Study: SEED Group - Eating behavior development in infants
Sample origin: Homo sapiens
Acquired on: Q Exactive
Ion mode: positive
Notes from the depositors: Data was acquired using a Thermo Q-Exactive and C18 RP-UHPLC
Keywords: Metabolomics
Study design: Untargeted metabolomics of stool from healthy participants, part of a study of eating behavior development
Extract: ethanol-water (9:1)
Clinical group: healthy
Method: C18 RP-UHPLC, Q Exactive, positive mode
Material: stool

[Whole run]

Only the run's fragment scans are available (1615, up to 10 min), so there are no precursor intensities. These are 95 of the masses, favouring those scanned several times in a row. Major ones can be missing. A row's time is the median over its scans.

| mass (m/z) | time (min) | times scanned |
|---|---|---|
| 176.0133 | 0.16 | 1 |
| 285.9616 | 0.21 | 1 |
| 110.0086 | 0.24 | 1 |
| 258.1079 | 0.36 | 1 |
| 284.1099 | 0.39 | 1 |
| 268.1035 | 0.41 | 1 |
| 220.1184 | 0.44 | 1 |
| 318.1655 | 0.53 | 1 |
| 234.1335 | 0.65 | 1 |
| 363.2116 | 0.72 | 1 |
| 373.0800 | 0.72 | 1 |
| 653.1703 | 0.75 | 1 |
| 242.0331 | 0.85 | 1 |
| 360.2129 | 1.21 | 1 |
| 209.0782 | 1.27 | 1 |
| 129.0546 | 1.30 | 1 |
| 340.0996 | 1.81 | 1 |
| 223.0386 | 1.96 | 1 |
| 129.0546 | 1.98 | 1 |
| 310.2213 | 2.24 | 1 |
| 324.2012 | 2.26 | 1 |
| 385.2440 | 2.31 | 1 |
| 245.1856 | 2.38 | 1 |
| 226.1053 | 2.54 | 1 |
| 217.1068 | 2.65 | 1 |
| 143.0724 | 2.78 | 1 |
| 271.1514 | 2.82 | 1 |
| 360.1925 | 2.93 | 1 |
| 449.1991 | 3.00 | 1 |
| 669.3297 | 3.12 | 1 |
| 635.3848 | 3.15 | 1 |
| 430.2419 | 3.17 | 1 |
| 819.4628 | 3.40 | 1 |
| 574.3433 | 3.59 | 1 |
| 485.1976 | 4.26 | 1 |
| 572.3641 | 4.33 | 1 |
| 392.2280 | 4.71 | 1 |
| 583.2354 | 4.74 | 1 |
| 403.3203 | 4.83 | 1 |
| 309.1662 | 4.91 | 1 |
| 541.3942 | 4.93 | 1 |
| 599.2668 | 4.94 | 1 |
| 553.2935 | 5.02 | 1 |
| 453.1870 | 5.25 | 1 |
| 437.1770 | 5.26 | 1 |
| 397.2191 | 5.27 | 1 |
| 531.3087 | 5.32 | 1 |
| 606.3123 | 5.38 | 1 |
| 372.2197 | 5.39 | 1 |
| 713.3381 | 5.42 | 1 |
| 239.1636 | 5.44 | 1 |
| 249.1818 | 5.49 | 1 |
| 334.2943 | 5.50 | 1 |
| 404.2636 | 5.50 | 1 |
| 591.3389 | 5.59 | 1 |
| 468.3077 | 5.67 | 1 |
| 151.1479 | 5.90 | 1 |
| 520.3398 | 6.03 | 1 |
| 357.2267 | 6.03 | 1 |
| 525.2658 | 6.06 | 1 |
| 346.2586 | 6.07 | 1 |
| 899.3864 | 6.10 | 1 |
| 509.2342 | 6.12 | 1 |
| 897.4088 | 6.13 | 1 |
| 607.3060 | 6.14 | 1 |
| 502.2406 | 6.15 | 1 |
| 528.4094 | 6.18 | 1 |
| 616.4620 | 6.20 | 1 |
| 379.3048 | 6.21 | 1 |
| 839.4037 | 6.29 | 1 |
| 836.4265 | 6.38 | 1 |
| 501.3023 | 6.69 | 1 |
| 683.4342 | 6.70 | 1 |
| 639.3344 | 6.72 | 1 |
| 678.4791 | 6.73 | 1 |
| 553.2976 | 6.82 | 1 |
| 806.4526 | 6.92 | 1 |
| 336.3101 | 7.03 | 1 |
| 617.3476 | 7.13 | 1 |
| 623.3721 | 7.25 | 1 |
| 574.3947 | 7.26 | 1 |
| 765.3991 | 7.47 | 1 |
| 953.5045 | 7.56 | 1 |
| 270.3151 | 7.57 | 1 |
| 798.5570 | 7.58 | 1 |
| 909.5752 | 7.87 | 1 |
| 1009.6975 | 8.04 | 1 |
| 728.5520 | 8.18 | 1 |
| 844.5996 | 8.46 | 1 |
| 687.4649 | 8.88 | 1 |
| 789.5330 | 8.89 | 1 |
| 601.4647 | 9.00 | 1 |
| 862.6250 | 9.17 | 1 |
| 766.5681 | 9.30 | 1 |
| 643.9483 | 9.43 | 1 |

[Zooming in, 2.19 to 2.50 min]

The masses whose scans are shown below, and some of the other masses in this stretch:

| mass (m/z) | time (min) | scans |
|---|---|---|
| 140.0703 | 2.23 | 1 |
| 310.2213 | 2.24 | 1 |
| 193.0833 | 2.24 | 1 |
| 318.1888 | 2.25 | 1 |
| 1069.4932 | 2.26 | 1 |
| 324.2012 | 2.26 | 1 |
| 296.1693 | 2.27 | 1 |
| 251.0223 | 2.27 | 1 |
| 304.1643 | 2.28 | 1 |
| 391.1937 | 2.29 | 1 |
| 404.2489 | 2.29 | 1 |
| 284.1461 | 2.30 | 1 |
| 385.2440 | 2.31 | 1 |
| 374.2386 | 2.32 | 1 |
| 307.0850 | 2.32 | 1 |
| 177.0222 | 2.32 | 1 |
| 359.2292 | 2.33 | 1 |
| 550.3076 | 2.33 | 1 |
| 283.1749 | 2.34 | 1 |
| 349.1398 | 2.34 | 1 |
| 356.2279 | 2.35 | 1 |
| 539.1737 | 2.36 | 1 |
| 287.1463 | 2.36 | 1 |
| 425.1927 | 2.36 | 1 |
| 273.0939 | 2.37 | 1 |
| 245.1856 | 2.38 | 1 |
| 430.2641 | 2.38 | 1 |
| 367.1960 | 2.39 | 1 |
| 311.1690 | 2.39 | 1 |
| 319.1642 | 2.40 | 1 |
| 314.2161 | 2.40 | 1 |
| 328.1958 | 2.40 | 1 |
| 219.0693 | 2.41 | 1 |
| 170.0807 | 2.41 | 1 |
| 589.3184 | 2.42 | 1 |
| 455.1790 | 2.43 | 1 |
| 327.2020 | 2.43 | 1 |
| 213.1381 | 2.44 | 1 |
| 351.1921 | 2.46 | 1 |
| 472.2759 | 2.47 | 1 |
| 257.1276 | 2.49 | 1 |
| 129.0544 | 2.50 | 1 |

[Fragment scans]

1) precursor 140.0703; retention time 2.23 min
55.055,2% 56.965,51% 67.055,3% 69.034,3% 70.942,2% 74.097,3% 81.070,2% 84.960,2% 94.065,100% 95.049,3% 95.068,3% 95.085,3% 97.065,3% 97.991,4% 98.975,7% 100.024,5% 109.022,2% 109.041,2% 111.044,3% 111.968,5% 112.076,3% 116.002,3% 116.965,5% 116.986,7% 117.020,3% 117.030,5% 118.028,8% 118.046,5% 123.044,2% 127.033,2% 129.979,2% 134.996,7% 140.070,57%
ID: Ion C7H10NO2+, likely [M+H]+ of C7H9NO2; structure open. Estimated probability 0.94.
Assigned peaks:
  94.065 C6H8N+
  140.070 precursor

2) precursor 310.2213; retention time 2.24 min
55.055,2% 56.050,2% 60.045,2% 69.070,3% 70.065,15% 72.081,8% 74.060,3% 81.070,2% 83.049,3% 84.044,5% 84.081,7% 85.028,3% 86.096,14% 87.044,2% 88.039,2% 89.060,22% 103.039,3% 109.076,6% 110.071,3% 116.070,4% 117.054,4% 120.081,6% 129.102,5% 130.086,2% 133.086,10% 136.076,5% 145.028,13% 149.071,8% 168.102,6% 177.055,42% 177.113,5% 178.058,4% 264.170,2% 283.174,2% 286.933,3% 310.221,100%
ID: Ion formula probably C14H32NO6+. This scan alone may not settle the call. Estimated probability 0.67.
Assigned peaks:
  55.055 C4H7+
  56.050 C3H6N+
  60.045 C2H6NO+
  69.070 C5H9+
  70.065 C4H8N+
  72.081 C4H10N+
  74.060 C3H8NO+
  81.070 C6H9+
  83.049 C5H7O+
  84.044 C4H6NO+
  84.081 C5H10N+
  85.028 C4H5O2+
  86.096 C5H12N+
  87.044 C4H7O2+
  88.039 C3H6NO2+
  89.060 C4H9O2+
  103.039 C4H7O3+
  116.070 C5H10NO2+
  117.054 C5H9O3+
  120.081 C8H10N+
  130.086 C6H12NO2+
  136.076 C8H10NO+
  168.102 C9H14NO2+
  177.113 C8H17O4+
  310.221 precursor

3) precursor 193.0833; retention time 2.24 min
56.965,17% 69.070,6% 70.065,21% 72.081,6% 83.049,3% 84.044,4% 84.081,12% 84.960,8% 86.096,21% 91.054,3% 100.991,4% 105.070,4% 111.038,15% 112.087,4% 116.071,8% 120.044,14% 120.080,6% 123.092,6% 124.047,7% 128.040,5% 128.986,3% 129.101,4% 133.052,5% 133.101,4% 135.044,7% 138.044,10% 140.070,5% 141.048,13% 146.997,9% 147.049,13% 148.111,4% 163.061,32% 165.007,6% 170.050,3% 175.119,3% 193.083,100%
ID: Low-mass fragments fit 123.092 C7H11N2+, 120.080 C8H10N+, 116.071 C5H10NO2+, 112.087 C5H10N3+, 86.096 C5H12N+, 84.081 C5H10N+, 84.044 C4H6NO+, 83.049 C5H7O+, 72.081 C4H10N+, 70.065 C4H8N+, 69.070 C5H9+. Often a marker: 120.080 (phenylalanine immonium), 86.096 (leucine or isoleucine immonium), 84.081 (lysine or pipecolate immonium); isomers are possible.

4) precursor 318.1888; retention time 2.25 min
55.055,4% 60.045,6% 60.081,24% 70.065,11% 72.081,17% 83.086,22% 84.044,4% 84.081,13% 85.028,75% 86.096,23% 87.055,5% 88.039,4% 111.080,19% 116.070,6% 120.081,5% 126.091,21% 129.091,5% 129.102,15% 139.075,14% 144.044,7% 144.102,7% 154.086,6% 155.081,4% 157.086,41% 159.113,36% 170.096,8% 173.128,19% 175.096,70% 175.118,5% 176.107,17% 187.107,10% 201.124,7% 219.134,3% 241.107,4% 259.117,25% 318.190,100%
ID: Ion C15H28NO6+, likely [M+H]+ of C15H27NO6; structure open. Estimated probability 0.74.
Assigned peaks:
  55.055 C4H7+
  60.045 C2H6NO+
  60.081 C3H10N+
  70.065 C4H8N+
  72.081 C4H10N+
  83.086 C6H11+
  84.044 C4H6NO+
  84.081 C5H10N+
  85.028 C4H5O2+
  86.096 C5H12N+
  88.039 C3H6NO2+
  111.080 C7H11O+
  116.070 C5H10NO2+
  120.081 C8H10N+
  126.091 C7H12NO+
  129.091 C7H13O2+
  139.075 C8H11O2+
  144.044 C9H6NO+
  144.102 C7H14NO2+
  154.086 C8H12NO2+
  157.086 C8H13O3+
  170.096 C12H12N+
  175.096 C8H15O4+
  241.107 C12H17O5+
  259.117 C12H19O6+
  318.190 precursor

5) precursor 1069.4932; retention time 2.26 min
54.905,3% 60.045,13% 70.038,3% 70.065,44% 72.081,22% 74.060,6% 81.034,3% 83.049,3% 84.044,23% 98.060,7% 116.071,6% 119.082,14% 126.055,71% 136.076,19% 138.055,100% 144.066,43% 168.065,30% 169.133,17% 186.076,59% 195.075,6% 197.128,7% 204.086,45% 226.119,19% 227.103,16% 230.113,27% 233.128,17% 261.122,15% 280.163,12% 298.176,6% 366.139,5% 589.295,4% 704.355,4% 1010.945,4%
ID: Low-mass fragments fit 169.133 C9H17N2O+, 168.065 C8H10NO3+, 144.066 C6H10NO3+, 138.055 C7H8NO2+, 136.076 C8H10NO+, 126.055 C6H8NO2+, 119.082 C4H11N2O2+, 116.071 C5H10NO2+, 98.060 C5H8NO+, 84.044 C4H6NO+, 74.060 C3H8NO+, 72.081 C4H10N+, 70.065 C4H8N+, 60.045 C2H6NO+. Often a marker: 136.076 (tyrosine immonium), 84.044 (glutamate or glutamine fragment), 70.065 (proline immonium); isomers are possible.

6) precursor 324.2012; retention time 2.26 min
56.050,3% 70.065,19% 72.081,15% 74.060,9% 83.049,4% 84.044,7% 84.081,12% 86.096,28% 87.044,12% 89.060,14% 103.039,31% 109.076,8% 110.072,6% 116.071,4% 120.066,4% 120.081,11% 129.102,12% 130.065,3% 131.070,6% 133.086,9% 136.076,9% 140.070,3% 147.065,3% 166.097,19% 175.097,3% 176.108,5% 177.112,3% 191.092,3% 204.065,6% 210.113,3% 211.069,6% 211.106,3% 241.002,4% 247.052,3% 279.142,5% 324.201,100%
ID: Ion formula probably C14H30NO7+. Another ion of the same compound would help confirm this. Estimated probability 0.66.
Assigned peaks:
  56.050 C3H6N+
  70.065 C4H8N+
  72.081 C4H10N+
  74.060 C3H8NO+
  83.049 C5H7O+
  84.044 C4H6NO+
  84.081 C5H10N+
  86.096 C5H12N+
  87.044 C4H7O2+
  89.060 C4H9O2+
  103.039 C4H7O3+
  116.071 C5H10NO2+
  120.066 C4H10NO3+
  120.081 C8H10N+
  130.065 C9H8N+
  131.070 C6H11O3+
  136.076 C8H10NO+
  140.070 C7H10NO2+
  147.065 C6H11O4+
  175.097 C8H15O4+
  176.108 C11H14NO+
  177.112 C8H17O4+
  191.092 C8H15O5+
  210.113 C11H16NO3+
  324.201 precursor

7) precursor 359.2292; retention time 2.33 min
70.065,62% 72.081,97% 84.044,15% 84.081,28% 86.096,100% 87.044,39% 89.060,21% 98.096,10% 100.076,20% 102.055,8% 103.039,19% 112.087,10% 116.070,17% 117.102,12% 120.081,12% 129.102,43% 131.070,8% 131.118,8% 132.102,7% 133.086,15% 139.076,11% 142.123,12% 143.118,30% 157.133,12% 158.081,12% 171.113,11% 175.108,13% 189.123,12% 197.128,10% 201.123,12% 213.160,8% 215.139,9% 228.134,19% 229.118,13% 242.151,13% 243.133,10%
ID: Ion C16H31N4O5+, likely [M+H]+ of C16H30N4O5; structure open. Estimated probability 0.90.
Assigned peaks:
  70.065 C4H8N+
  72.081 C4H10N+
  84.044 C4H6NO+
  84.081 C5H10N+
  86.096 C5H12N+
  87.044 C4H7O2+
  89.060 C4H9O2+
  98.096 C6H12N+
  100.076 C5H10NO+
  102.055 C4H8NO2+
  103.039 C4H7O3+
  112.087 C5H10N3+
  116.070 C5H10NO2+
  117.102 C5H13N2O+
  120.081 C8H10N+
  129.102 C6H13N2O+
  131.070 C6H11O3+
  131.118 C6H15N2O+
  132.102 C6H14NO2+
  139.076 C8H11O2+
  142.123 C8H16NO+
  143.118 C7H15N2O+
  157.133 C8H17N2O+
  158.081 C7H12NO3+
  171.113 C8H15N2O2+
  175.108 C7H15N2O3+
  189.123 C8H17N2O3+
  197.128 C10H17N2O2+
  201.123 C9H17N2O3+
  213.160 C11H21N2O2+
  215.139 C10H19N2O3+
  228.134 C10H18N3O3+
  229.118 C10H17N2O4+
  243.133 C11H19N2O4+

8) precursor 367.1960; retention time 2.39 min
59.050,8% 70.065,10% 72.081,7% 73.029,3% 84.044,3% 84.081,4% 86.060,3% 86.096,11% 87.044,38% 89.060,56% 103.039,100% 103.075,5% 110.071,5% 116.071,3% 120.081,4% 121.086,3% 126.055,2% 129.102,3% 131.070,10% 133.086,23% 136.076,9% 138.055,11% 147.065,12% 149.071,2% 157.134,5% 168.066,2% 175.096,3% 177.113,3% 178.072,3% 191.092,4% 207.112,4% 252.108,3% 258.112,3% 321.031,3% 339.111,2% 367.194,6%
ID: Low-mass fragments fit 138.055 C7H8NO2+, 136.076 C8H10NO+, 131.070 C6H11O3+, 103.075 C5H11O2+, 103.039 C4H7O3+, 89.060 C4H9O2+, 87.044 C4H7O2+, 86.096 C5H12N+, 72.081 C4H10N+, 70.065 C4H8N+, 59.050 C3H7O+. Often a marker: 89.060 (polyethylene glycol unit); isomers are possible.

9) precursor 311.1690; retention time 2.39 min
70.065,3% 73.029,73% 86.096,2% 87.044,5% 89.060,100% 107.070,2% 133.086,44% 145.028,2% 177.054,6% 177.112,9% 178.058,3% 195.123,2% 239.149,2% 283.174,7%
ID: [M+H]+ of C13H26O8, probably O=COCCOCCOCCOCCOCCOCCO. Estimated probability 0.71. Class: Carboxylic acids and derivatives.
Structure candidates for C13H26O8 [M+H]+, most likely first:
  71% O=COCCOCCOCCOCCOCCOCCO
  3% O=C(O)CCOCCOCCOCCOCCOCCO
  26% not listed
Assigned peaks:
  73.029 C3H5O2+
  87.044 C4H7O2+
  89.060 C4H9O2+ from *CCOCCO
  177.112 C8H17O4+ from *CCOCCOCCOCCO
  283.174 C12H27O7+

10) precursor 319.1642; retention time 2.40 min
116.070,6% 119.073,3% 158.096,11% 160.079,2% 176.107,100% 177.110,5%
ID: Ion C17H23N2O4+, likely [M+H]+ of C17H22N2O4; structure open. Estimated probability 0.74. Class: Carboxylic acids and derivatives.
Assigned peaks:
  116.070 C5H10NO2+
  158.096 C11H12N+
  176.107 C11H14NO+

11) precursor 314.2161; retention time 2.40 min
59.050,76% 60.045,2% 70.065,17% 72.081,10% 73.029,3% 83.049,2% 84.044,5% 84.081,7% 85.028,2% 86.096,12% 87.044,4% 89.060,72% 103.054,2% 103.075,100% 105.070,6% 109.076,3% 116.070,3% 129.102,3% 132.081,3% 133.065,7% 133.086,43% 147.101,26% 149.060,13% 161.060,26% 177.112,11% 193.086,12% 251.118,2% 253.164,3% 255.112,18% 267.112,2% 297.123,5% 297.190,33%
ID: [M+NH4]+ of C13H28O7, probably hexaethylene glycol monomethyl ether, COCCOCCOCCOCCOCCOCCO. Estimated probability 0.76.
Structure candidates for C13H28O7 [M+NH4]+, most likely first:
  76% hexaethylene glycol monomethyl ether, COCCOCCOCCOCCOCCOCCO
  24% not listed
Assigned peaks:
  59.050 C3H7O+
  87.044 C4H7O2+
  89.060 C4H9O2+
  103.075 C5H11O2+ from *CCOCCOC
  105.070 C8H9+
  133.065 C9H9O+
  147.101 C7H15O3+ from *CCOCCOCCOC
  149.060 C9H9O2+
  297.190 C13H29O7+

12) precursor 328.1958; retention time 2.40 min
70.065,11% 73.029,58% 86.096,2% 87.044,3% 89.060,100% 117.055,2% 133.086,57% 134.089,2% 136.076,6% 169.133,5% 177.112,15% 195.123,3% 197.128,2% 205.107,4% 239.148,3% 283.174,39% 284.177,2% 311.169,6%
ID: Comes out with scan 9, and the two masses fit one molecule, C13H26O8, as [M+H]+ there and [M+NH4]+ here. [M+NH4]+ of C13H26O8, probably O=COCCOCCOCCOCCOCCOCCO. Estimated probability 0.75.
Structure candidates for C13H26O8 [M+NH4]+, most likely first:
  75% O=COCCOCCOCCOCCOCCOCCO
  25% not listed
Assigned peaks:
  73.029 C3H5O2+
  89.060 C4H9O2+ from *CCOCCO
  177.112 C8H17O4+ from *CCOCCOCCOCCO
  283.174 C12H27O7+
  311.169 C13H27O8+

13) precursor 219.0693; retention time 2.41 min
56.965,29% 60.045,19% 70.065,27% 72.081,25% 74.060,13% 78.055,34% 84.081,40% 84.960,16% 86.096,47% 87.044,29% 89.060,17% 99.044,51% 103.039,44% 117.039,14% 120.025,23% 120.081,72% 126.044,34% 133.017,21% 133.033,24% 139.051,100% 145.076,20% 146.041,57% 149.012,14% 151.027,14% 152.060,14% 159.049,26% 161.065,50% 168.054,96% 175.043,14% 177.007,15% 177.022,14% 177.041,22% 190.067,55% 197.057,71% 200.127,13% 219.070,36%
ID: Neutral losses: C3H6 to 177.022, C2H4O2 to 159.049. Low-mass fragments fit 145.076 C9H9N2+, 103.039 C4H7O3+, 99.044 C5H7O2+, 89.060 C4H9O2+, 87.044 C4H7O2+. Often a marker: 89.060 (polyethylene glycol unit); isomers are possible.

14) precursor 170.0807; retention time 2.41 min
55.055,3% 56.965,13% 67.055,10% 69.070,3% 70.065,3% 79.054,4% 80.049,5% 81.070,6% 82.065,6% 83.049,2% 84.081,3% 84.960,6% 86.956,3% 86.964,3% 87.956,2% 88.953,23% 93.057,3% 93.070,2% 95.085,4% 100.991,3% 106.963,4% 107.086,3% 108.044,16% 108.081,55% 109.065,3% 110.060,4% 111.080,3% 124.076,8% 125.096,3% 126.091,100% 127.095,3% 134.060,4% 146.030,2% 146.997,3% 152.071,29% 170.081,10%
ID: Ion formula C8H12NO3+; adduct and structure open. Possibly formed in the source. Estimated probability 1.00.
Assigned peaks:
  67.055 C5H7+
  79.054 C6H7+
  80.049 C5H6N+
  81.070 C6H9+
  82.065 C5H8N+
  108.044 C6H6NO+
  108.081 C7H10N+
  124.076 C7H10NO+
  126.091 C7H12NO+
  152.071 C8H10NO2+
  170.081 precursor

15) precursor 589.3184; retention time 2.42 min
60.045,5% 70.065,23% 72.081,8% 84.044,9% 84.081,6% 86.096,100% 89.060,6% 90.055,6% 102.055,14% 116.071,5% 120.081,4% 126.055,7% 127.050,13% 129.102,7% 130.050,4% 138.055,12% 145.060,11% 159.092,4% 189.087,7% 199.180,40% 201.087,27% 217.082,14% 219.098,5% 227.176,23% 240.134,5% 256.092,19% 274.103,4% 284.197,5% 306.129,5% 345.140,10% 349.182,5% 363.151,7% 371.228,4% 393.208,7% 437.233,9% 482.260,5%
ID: Candidate ion formulas, none certain: C25H45N6O10+, score 0.28. Low-mass fragments fit 145.060 C5H9N2O3+, 138.055 C7H8NO2+, 129.102 C6H13N2O+, 127.050 C5H7N2O2+, 126.055 C6H8NO2+, 102.055 C4H8NO2+, 90.055 C3H8NO2+, 89.060 C4H9O2+, 86.096 C5H12N+, 84.081 C5H10N+, 84.044 C4H6NO+, 72.081 C4H10N+, 70.065 C4H8N+, 60.045 C2H6NO+. Often a marker: 86.096 (leucine or isoleucine immonium), 70.065 (proline immonium); isomers are possible.

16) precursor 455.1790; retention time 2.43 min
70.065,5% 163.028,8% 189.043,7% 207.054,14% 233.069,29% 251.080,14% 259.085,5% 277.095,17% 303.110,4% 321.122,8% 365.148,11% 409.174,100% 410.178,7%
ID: Likely metal adduct ion. Estimated probability 0.56.

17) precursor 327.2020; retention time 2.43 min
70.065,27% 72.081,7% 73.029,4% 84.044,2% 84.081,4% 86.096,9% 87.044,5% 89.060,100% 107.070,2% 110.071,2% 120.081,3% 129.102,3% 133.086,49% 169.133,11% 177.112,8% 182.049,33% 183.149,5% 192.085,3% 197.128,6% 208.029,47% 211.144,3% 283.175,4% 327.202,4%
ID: Low-mass fragments fit 169.133 C9H17N2O+, 89.060 C4H9O2+, 86.096 C5H12N+, 72.081 C4H10N+, 70.065 C4H8N+. Often a marker: 89.060 (polyethylene glycol unit), 70.065 (proline immonium); isomers are possible.

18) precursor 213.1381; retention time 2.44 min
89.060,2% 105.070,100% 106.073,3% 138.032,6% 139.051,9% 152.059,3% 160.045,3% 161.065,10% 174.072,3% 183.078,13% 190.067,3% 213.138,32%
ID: Ion formula probably C14H17N2+. Another ion of the same compound would help confirm this. Estimated probability 0.89.
Assigned peaks:
  105.070 C8H9+
  213.138 precursor

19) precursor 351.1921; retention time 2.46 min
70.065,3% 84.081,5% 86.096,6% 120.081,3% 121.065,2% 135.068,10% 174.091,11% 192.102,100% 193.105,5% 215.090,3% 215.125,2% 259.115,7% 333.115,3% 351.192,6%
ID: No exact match. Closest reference: H-Tyr-Leu-OH, CC(C)CC(NC(=O)C(N)Cc1ccc(O)cc1)C(=O)O ([M+H]+ 295.1652), shifted by +56.0262 (+C3H4O). (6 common, 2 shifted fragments) Likely C18H26N2O5, observed as [M+H]+. The scaffold is a hypothesis.
Assigned peaks:
  70.065 C4H8N+
  84.081 C5H10N+
  86.096 C5H12N+
  120.081 C8H10N+
  121.065 C8H9O+
  192.102 C11H14NO2+
  351.192 precursor

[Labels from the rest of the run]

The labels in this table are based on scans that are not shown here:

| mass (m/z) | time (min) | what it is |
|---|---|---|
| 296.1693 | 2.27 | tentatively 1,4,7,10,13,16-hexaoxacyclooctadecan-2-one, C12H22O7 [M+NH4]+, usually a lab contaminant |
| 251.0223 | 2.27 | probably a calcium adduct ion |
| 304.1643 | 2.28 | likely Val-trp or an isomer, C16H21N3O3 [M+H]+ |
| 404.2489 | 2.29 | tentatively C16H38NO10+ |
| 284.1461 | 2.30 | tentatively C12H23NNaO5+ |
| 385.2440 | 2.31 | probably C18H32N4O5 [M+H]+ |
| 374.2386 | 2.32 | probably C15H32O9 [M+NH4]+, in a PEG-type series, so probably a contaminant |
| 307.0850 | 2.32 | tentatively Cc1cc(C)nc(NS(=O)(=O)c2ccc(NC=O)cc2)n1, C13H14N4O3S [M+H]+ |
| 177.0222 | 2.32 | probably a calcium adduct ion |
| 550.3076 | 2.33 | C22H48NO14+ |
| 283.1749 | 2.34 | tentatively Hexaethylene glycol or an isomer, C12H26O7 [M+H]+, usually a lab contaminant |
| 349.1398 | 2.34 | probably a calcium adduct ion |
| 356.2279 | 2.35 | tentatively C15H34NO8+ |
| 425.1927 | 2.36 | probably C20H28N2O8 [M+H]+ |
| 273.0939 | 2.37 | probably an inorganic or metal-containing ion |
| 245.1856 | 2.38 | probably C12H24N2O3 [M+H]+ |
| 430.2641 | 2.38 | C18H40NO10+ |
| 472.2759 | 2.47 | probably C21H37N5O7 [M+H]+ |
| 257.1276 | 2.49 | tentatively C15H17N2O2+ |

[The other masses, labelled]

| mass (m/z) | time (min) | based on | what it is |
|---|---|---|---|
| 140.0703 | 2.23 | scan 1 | probably C7H9NO2 [M+H]+ |
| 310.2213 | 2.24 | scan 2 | tentatively C14H32NO6+ |
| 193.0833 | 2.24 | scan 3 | unassigned |
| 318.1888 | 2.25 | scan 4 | probably C15H27NO6 [M+H]+ |
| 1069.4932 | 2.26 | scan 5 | unassigned |
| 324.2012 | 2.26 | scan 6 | tentatively C14H30NO7+ |
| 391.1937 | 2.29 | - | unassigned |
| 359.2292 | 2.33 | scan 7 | probably C16H30N4O5 [M+H]+ |
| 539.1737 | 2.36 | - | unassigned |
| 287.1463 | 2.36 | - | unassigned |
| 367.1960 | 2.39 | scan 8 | unassigned |
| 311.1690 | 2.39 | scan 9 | likely O=COCCOCCOCCOCCOCCOCCO, C13H26O8 [M+H]+, usually a lab contaminant |
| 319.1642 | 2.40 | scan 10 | probably C17H22N2O4 [M+H]+ |
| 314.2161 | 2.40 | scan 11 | likely hexaethylene glycol monomethyl ether, C13H28O7 [M+NH4]+, usually a lab contaminant |
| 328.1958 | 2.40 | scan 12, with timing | probably [M+NH4]+ of the molecule that gives 311.1690 (likely O=COCCOCCOCCOCCOCCOCCO), usually a lab contaminant |
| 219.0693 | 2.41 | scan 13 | unassigned |
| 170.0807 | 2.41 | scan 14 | C8H12NO3+ |
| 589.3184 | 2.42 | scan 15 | unassigned |
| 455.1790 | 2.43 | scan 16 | probably a metal adduct ion |
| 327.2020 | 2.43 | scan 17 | unassigned |
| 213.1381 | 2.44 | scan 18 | tentatively C14H17N2+ |
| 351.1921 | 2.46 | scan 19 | probably C18H26N2O5 [M+H]+ |
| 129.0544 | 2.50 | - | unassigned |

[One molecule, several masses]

- At 2.39 min, 2 masses probably come from one molecule, likely O=COCCOCCOCCOCCOCCOCCO (C13H26O8), usually a lab contaminant: 311.1690 [M+H]+ and 328.1958 [M+NH4]+.